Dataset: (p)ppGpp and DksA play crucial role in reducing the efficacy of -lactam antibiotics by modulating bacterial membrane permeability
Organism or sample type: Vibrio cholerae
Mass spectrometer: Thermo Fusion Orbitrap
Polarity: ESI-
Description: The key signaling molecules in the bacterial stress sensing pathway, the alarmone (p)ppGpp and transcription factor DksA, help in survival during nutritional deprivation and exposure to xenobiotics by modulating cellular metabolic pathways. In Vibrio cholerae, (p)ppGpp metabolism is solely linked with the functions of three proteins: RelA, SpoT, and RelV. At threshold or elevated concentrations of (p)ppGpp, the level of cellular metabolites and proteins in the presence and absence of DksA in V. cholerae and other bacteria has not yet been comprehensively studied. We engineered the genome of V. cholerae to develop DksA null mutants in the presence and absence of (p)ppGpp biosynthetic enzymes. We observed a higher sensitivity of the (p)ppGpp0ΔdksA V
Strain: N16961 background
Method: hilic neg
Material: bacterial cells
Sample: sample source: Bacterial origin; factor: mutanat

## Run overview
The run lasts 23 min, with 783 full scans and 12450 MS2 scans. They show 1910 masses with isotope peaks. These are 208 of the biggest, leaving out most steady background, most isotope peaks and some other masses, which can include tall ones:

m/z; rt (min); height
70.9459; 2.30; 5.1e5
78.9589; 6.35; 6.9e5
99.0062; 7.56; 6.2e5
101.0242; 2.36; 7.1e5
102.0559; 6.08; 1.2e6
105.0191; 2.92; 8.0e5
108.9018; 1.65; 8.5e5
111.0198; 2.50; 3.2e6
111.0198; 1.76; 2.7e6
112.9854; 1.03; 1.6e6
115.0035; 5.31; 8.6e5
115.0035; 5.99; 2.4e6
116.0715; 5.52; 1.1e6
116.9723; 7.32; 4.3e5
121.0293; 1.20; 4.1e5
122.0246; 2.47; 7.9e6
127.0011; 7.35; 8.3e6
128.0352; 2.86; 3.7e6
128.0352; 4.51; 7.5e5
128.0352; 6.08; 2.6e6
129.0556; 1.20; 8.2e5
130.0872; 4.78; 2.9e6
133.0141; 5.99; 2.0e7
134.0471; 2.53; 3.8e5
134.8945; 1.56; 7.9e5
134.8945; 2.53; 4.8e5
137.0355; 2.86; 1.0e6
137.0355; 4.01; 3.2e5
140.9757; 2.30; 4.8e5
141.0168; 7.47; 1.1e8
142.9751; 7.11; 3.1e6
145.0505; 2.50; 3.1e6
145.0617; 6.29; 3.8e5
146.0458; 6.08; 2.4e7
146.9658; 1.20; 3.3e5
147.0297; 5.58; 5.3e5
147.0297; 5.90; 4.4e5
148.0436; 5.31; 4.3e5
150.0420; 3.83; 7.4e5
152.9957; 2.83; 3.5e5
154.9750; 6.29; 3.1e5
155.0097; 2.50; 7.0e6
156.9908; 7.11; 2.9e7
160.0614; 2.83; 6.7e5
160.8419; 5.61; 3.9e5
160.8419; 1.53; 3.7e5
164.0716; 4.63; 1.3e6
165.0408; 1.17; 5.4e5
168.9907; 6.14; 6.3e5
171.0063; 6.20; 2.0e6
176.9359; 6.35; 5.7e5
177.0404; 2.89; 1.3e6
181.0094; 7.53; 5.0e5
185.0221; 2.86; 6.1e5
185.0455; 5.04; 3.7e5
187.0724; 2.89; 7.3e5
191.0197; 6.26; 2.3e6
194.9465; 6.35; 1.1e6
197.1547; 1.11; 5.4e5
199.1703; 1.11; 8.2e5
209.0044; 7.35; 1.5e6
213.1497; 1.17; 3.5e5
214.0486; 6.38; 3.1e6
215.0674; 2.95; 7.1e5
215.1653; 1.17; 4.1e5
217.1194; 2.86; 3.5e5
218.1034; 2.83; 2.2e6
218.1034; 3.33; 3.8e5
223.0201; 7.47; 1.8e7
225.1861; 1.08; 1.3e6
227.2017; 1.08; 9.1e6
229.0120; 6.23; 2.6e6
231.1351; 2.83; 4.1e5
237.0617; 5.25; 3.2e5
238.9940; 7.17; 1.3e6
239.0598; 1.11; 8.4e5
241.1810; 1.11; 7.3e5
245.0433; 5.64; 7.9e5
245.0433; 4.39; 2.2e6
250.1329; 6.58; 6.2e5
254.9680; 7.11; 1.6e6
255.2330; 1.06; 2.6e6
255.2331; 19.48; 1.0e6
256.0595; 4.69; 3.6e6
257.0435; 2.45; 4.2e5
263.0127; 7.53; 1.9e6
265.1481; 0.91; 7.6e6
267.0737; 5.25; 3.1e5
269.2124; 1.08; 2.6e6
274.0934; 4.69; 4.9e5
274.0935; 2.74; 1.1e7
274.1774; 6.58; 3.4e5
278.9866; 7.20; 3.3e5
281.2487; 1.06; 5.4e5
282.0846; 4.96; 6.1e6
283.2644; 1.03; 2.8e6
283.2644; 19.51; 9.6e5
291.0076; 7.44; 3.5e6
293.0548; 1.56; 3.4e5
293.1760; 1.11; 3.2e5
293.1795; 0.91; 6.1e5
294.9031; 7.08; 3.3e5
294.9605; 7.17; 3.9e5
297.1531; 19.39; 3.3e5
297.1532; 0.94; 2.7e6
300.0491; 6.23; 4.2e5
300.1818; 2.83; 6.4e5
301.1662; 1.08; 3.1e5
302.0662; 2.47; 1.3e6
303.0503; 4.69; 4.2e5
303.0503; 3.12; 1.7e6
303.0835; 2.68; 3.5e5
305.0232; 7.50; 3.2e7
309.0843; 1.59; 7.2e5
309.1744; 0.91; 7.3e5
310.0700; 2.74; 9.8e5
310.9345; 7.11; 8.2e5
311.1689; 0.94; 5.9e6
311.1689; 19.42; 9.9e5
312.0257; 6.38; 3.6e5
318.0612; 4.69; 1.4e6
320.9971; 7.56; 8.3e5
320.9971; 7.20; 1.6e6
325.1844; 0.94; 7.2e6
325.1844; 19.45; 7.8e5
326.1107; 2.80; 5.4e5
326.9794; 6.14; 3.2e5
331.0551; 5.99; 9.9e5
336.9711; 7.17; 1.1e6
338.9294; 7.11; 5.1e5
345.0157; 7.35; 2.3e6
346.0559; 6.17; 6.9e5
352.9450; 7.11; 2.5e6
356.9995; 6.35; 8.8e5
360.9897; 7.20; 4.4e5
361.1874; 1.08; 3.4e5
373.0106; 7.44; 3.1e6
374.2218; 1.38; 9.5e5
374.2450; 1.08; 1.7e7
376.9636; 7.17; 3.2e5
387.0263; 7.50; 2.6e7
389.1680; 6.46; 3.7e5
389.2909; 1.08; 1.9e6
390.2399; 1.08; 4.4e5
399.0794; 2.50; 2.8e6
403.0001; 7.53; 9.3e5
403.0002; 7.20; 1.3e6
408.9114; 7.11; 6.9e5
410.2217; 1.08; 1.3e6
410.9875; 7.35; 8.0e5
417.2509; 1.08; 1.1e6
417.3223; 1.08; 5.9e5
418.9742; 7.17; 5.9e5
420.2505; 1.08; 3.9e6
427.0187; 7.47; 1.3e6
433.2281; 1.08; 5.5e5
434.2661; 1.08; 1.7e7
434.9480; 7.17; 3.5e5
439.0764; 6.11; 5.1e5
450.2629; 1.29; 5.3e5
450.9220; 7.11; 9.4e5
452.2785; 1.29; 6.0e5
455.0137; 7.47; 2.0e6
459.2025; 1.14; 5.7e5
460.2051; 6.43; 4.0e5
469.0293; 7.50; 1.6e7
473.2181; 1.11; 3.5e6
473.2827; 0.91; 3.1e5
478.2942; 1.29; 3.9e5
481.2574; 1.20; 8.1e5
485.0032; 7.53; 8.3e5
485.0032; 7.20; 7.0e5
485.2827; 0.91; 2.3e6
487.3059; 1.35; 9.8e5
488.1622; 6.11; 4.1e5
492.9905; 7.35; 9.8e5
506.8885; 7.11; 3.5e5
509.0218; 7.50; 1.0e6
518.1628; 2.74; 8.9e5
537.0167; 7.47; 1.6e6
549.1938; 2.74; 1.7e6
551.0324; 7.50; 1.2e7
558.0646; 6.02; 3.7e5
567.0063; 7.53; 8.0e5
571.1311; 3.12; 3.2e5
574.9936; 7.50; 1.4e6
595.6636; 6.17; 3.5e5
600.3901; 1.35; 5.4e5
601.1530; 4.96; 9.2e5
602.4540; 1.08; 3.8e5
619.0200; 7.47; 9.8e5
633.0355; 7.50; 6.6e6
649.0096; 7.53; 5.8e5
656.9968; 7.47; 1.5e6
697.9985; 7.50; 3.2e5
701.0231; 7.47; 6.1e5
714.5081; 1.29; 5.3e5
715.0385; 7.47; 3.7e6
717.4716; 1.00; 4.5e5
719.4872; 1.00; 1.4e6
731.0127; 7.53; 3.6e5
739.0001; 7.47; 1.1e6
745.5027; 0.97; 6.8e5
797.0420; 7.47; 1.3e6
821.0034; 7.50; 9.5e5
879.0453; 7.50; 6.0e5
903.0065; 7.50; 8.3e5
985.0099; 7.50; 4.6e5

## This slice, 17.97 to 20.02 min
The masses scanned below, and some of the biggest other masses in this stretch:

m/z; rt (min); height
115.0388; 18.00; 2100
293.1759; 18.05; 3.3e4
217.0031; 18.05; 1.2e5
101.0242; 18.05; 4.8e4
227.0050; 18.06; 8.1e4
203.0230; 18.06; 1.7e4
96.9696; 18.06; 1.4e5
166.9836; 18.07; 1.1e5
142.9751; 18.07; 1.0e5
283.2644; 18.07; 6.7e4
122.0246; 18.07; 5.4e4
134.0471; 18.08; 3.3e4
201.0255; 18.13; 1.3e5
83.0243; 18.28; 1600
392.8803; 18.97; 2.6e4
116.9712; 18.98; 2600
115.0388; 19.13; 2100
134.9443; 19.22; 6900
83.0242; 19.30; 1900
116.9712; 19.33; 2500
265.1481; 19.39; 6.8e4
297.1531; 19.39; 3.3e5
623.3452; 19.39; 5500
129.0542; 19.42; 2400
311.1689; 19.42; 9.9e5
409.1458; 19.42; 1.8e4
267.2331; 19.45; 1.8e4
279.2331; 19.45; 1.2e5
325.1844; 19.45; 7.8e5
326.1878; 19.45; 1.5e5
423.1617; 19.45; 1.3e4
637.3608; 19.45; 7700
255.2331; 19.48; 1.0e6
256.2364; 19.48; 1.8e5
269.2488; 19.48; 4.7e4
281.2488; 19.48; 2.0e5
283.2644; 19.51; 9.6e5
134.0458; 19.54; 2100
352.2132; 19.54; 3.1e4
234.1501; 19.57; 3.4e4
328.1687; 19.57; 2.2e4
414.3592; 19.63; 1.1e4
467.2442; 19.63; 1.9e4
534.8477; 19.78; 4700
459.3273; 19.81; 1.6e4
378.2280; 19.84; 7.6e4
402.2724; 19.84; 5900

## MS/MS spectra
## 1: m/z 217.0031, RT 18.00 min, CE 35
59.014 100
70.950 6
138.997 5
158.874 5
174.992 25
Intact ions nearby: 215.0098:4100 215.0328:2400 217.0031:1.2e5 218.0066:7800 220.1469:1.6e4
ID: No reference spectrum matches. Candidate ion formulas, none certain: C4H11O6P2-, score 0.13. Mass differences fit C2H2O to 174.992.

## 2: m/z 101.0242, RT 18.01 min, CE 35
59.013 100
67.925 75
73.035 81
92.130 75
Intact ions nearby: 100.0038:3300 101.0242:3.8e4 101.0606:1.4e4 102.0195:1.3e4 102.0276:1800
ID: The ion is C4H5O3-. This scan alone may not settle the call. Much of the strong signal is not assigned to this ion.

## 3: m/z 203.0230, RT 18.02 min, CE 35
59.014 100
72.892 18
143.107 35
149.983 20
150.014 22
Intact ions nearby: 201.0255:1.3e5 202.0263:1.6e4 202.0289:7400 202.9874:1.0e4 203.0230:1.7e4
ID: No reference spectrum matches. No formula scored well.

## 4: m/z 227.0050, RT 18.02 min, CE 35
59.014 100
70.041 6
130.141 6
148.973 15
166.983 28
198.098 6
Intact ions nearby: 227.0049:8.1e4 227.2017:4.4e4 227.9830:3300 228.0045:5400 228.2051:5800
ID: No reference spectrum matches. Candidate ion formulas, none certain: C6H11O5S2-, score 0.36. Mass differences fit C2H4O2 to 166.983.

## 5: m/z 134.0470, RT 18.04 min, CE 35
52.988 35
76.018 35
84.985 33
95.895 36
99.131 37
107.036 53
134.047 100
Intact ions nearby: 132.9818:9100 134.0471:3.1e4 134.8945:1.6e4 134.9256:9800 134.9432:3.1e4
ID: Ion formula probably C5H4N5-. Much of the strong signal is not assigned to this ion.

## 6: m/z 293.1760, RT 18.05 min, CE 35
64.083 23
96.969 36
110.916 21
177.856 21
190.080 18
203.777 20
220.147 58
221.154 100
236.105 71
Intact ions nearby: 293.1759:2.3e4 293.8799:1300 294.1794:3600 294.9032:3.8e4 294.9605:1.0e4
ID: The ion is C17H25O4-. This scan alone may not settle the call. Confidence 0.98.
Fragment ions: m/z 220.147 C14H20O2-•; m/z 221.154 C14H21O2- loss of C3H4O2; m/z 236.105 C13H16O4-•

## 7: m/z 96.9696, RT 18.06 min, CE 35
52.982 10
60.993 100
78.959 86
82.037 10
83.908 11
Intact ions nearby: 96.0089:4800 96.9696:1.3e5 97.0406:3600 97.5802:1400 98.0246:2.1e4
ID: CH2ClO3-; most likely CH3ClO3 as [M-H]-. No structure assigned. This scan alone may not settle the call. Confidence 0.79.
Fragment ions: m/z 60.993 CHO3- loss of HCl; m/z 78.959 CClO2- loss of H2O
Possible structures (probability): 23% chloromethanetriol, OC(O)(O)Cl as [M-H]-; 9% Carbonic acid, O=C(O)O as [M+Cl]-; 68% not listed

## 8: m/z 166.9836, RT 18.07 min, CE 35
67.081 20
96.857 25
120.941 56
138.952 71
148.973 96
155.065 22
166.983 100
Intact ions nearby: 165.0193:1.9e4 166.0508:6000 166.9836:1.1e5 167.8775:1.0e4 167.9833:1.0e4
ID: Reads as inorganic or metal-containing ion. This scan alone may not settle the call. Confidence 0.78.

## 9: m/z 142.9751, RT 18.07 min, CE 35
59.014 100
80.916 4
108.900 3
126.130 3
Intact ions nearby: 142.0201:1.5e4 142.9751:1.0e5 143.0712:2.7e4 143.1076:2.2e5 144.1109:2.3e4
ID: Ion formula probably C2H4ClO5-. This ion alone may not settle the call. Confidence 0.85. The spectrum may be mixed.

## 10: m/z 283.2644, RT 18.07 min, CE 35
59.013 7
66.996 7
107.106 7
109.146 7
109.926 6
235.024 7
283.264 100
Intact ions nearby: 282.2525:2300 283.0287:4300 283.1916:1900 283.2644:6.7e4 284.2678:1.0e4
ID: Ion formula probably C18H35O2-.

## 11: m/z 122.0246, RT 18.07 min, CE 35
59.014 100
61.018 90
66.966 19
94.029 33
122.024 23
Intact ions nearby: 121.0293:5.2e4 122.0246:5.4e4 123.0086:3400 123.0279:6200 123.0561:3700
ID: The ion is C6H4NO2-. This scan alone may not settle the call.

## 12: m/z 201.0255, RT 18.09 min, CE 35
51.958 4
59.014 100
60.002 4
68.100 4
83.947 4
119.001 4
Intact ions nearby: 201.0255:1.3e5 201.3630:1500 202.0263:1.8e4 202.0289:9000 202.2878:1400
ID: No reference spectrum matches. Candidate ion formulas, none certain: C5H13O4S2-, score 0.08.

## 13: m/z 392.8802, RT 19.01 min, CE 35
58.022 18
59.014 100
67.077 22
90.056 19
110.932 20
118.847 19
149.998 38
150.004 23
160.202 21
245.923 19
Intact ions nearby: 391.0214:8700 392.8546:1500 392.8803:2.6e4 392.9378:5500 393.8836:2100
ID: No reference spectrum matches. No formula scored well.

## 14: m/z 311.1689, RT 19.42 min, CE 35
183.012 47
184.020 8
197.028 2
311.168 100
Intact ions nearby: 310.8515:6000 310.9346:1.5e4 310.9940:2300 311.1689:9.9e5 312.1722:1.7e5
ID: C17H27O3S-; most likely C17H28O3S as [M-H]-. No structure assigned. Confidence 0.99. Class: Benzene and substituted derivatives.
Fragment ions: m/z 183.012 C8H7O3S-; m/z 184.020 C8H8O3S-•; m/z 311.168 precursor
Possible structures for C17H28O3S [M-H]- (probability): 13% 4-undecan-3-ylbenzenesulfonic acid, CCCCCCCCC(CC)c1ccc(S(=O)(=O)O)cc1; 11% 4-undecan-6-ylbenzenesulfonic acid, CCCCCC(CCCCC)c1ccc(S(=O)(=O)O)cc1; 7% C11-LAS, CCCCCCC(CCCC)c1ccc(S(=O)(=O)O)cc1; 7% 4-undecan-2-ylbenzenesulfonic acid, CCCCCCCCCC(C)c1ccc(S(=O)(=O)O)cc1; 62% not listed

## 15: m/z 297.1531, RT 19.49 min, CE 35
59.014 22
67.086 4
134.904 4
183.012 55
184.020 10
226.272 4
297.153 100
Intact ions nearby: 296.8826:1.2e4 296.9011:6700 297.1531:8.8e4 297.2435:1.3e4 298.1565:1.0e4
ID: C16H25O3S-; most likely C16H26O3S as [M-H]-. No structure assigned. Confidence 0.99. Class: Benzene and substituted derivatives.
Fragment ions: m/z 59.014 C2H3O2-; m/z 183.012 C8H7O3S-; m/z 184.020 C8H8O3S-•; m/z 297.153 precursor
Possible structures for C16H26O3S [M-H]- (probability): 9% 4-decan-2-ylbenzenesulfonic acid, CCCCCCCCC(C)c1ccc(S(=O)(=O)O)cc1; 6% 4-decan-3-ylbenzenesulfonic acid, CCCCCCCC(CC)c1ccc(S(=O)(=O)O)cc1; 85% not listed

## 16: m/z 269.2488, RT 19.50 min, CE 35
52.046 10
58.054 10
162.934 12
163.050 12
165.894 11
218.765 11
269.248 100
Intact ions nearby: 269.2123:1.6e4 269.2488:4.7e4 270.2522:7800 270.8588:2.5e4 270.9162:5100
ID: Ion formula probably C17H33O2-.

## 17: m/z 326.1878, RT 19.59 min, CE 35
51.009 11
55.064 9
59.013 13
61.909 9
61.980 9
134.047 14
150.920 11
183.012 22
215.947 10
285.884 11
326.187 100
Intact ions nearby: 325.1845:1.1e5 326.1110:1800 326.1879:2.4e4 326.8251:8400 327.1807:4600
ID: The ion is C18H29O3S-. What was isolated is the M+1 isotope of that ion.

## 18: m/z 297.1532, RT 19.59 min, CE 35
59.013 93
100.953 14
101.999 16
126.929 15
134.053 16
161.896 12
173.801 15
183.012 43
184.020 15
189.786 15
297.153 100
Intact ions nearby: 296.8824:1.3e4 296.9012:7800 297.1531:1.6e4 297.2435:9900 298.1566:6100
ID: Ion formula probably C16H25O3S-. This scan alone may not settle the call. Confidence 0.76. The spectrum may be mixed.
Fragment ions: m/z 59.013 C2H3O2-; m/z 183.012 C8H7O3S-; m/z 184.020 C8H8O3S-•; m/z 297.153 precursor

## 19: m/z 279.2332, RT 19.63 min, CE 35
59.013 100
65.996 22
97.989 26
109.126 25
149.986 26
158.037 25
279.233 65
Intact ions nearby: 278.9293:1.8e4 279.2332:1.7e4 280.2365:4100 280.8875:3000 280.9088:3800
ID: Ion formula probably C18H31O2-. This scan alone may not settle the call. The spectrum may be mixed.

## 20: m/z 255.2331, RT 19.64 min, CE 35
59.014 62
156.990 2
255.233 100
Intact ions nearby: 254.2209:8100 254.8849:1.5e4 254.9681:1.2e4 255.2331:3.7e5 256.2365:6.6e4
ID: C16H31O2-; most likely C16H32O2 as [M-H]-. No structure assigned. Confidence 0.86.
Fragment ions: m/z 59.014 C2H3O2-; m/z 255.233 precursor
Possible structures for C16H32O2 [M-H]- (probability): 25% Tetradecyl acetate, CCCCCCCCCCCCCCOC(C)=O; 5% tetradecan-2-yl acetate, CCCCCCCCCCCCC(C)OC(C)=O; 4% tetradecan-6-yl acetate, CCCCCCCCC(CCCCC)OC(C)=O; 4% tetradecan-7-yl acetate, CCCCCCCC(CCCCCC)OC(C)=O; 62% not listed

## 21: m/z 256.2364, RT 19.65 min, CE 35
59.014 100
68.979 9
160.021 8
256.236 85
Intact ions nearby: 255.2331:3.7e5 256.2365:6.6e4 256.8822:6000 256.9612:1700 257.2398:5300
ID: C16H31O2-; most likely C16H32O2 as [M-H]-. No structure assigned. What was isolated is the M+1 isotope of that ion. Confidence 0.80.

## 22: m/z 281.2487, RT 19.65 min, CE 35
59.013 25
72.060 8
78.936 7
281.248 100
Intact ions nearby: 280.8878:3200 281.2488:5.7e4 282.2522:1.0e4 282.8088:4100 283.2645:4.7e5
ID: C18H33O2-; most likely C18H34O2 as [M-H]-. No structure assigned. Confidence 0.70.
Fragment ions: m/z 59.013 C2H3O2-; m/z 281.248 precursor
Possible structures for C18H34O2 [M-H]- (probability): 9% 11E-Hexadecenyl acetate, CCCCC=CCCCCCCCCCCOC(C)=O; 6% 7-Hexadecenyl acetate, CCCCCCCCC=CCCCCCCOC(C)=O; 3% 9E-hexadecenyl acetate, CCCCCCC=CCCCCCCCCOC(C)=O; 82% not listed

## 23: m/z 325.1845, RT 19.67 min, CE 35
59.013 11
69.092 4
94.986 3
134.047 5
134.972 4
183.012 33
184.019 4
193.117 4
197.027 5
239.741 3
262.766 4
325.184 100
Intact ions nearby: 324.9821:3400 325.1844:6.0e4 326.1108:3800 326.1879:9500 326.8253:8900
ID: Tentatively 4-dodecan-6-ylbenzenesulfonic acid, CCCCCCC(CCCCC)c1ccc(S(=O)(=O)O)cc1 or a related isomer (C18H30O3S, [M-H]-). Confidence 0.51. Class: Benzene and substituted derivatives. This scan alone may not settle the call.
Fragment ions: m/z 59.013 C2H3O2-; m/z 183.012 C8H7O3S-; m/z 184.019 C8H8O3S-•; m/z 197.027 C9H9O3S-; m/z 325.184 precursor

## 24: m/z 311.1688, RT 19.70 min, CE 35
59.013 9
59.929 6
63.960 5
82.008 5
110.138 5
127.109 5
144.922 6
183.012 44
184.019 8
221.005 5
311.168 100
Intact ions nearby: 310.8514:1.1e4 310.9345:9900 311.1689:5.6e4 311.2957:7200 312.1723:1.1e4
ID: Ion formula probably C17H27O3S-. Confidence 0.63.
Fragment ions: m/z 59.013 C2H3O2-; m/z 183.012 C8H7O3S-; m/z 184.019 C8H8O3S-•; m/z 311.168 precursor
Possible structures for C17H28O3S [M-H]- (probability): 16% 4-undecylbenzenesulfonic acid, CCCCCCCCCCCc1ccc(S(=O)(=O)O)cc1; 7% 4-undecan-3-ylbenzenesulfonic acid, CCCCCCCCC(CC)c1ccc(S(=O)(=O)O)cc1; 3% C11-LAS, CCCCCCC(CCCC)c1ccc(S(=O)(=O)O)cc1; 74% not listed

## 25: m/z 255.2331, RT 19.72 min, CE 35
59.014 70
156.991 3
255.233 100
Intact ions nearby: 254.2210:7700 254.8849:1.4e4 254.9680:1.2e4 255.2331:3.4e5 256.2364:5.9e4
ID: C16H31O2-; most likely C16H32O2 as [M-H]-. No structure assigned. Confidence 0.73.
Fragment ions: m/z 59.014 C2H3O2-; m/z 255.233 precursor
Possible structures for C16H32O2 [M-H]- (probability): 9% tetradecan-2-yl acetate, CCCCCCCCCCCCC(C)OC(C)=O; 6% tetradecan-6-yl acetate, CCCCCCCCC(CCCCC)OC(C)=O; 6% Tetradecyl acetate, CCCCCCCCCCCCCCOC(C)=O; 6% tetradecan-7-yl acetate, CCCCCCCC(CCCCCC)OC(C)=O; 73% not listed

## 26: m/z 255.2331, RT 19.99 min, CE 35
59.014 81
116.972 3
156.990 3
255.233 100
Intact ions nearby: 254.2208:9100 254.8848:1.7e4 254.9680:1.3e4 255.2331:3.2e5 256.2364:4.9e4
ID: The ion is C16H31O2-. This scan alone may not settle the call. Confidence 0.96.
Fragment ions: m/z 59.014 C2H3O2-; m/z 255.233 precursor
Possible structures for C16H32O2 [M-H]- (probability): 5% tetradecan-2-yl acetate, CCCCCCCCCCCCC(C)OC(C)=O; 4% Tetradecyl acetate, CCCCCCCCCCCCCCOC(C)=O; 4% tetradecan-6-yl acetate, CCCCCCCCC(CCCCC)OC(C)=O; 4% tetradecan-7-yl acetate, CCCCCCCC(CCCCCC)OC(C)=O; 83% not listed

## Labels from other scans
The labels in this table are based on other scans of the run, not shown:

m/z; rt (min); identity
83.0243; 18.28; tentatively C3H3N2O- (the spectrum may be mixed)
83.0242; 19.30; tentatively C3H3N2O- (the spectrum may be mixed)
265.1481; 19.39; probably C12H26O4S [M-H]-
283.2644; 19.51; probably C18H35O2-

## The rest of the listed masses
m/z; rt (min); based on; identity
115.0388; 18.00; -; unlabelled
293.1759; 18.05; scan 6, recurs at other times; probably C17H25O4- (perhaps background, or a peak's tail)
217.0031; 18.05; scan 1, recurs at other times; unlabelled (perhaps background, or a peak's tail)
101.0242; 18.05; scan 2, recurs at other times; probably C4H5O3- (the spectrum may be mixed) (perhaps background, or a peak's tail)
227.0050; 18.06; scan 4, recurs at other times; unlabelled (perhaps background, or a peak's tail)
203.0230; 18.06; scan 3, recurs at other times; unlabelled (perhaps background, or a peak's tail)
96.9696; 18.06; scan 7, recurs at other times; probably CH3ClO3 [M-H]- (perhaps background, or a peak's tail)
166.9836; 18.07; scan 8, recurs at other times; probably an inorganic or metal-containing ion (perhaps background, or a peak's tail)
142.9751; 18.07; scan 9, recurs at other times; tentatively C2H4ClO5- (the spectrum may be mixed) (perhaps background, or a peak's tail)
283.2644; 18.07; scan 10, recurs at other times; tentatively C18H35O2- (perhaps background, or a peak's tail)
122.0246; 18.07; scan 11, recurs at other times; probably C6H4NO2- (perhaps background, or a peak's tail)
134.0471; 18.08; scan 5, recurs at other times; tentatively C5H4N5- (the spectrum may be mixed) (perhaps background, or a peak's tail)
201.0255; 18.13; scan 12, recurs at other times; unlabelled (perhaps background, or a peak's tail)
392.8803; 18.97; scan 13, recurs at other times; unlabelled (perhaps background, or a peak's tail)
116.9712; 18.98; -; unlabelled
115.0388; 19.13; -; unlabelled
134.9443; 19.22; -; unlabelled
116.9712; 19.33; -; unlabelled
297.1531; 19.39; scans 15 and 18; probably C16H26O3S [M-H]-
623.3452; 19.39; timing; probably [2M-H]- of the molecule that gives 311.1689 (C17H28O3S)
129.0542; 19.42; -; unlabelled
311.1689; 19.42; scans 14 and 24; probably C17H28O3S [M-H]-
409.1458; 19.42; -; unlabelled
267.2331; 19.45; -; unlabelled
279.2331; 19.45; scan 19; tentatively C18H31O2- (the spectrum may be mixed)
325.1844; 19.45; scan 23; tentatively 4-dodecan-6-ylbenzenesulfonic acid or an isomer, C18H30O3S [M-H]-, usually a lab contaminant
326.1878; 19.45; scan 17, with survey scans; probably an isotope peak of 325.1844
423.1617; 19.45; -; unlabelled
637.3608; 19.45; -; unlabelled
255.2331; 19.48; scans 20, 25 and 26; probably C16H32O2 [M-H]-
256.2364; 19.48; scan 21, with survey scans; probably an isotope peak of 255.2331
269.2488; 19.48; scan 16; tentatively C17H33O2-
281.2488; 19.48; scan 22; probably C18H34O2 [M-H]-
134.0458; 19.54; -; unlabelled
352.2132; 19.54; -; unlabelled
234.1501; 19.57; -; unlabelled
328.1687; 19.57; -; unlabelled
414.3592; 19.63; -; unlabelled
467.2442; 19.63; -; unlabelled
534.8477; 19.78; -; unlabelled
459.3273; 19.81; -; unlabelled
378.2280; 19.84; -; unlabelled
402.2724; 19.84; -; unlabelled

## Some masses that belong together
- At 19.42 min, 2 masses probably come from one molecule, C17H28O3S: 311.1689 [M-H]- and 623.3452 [2M-H]-.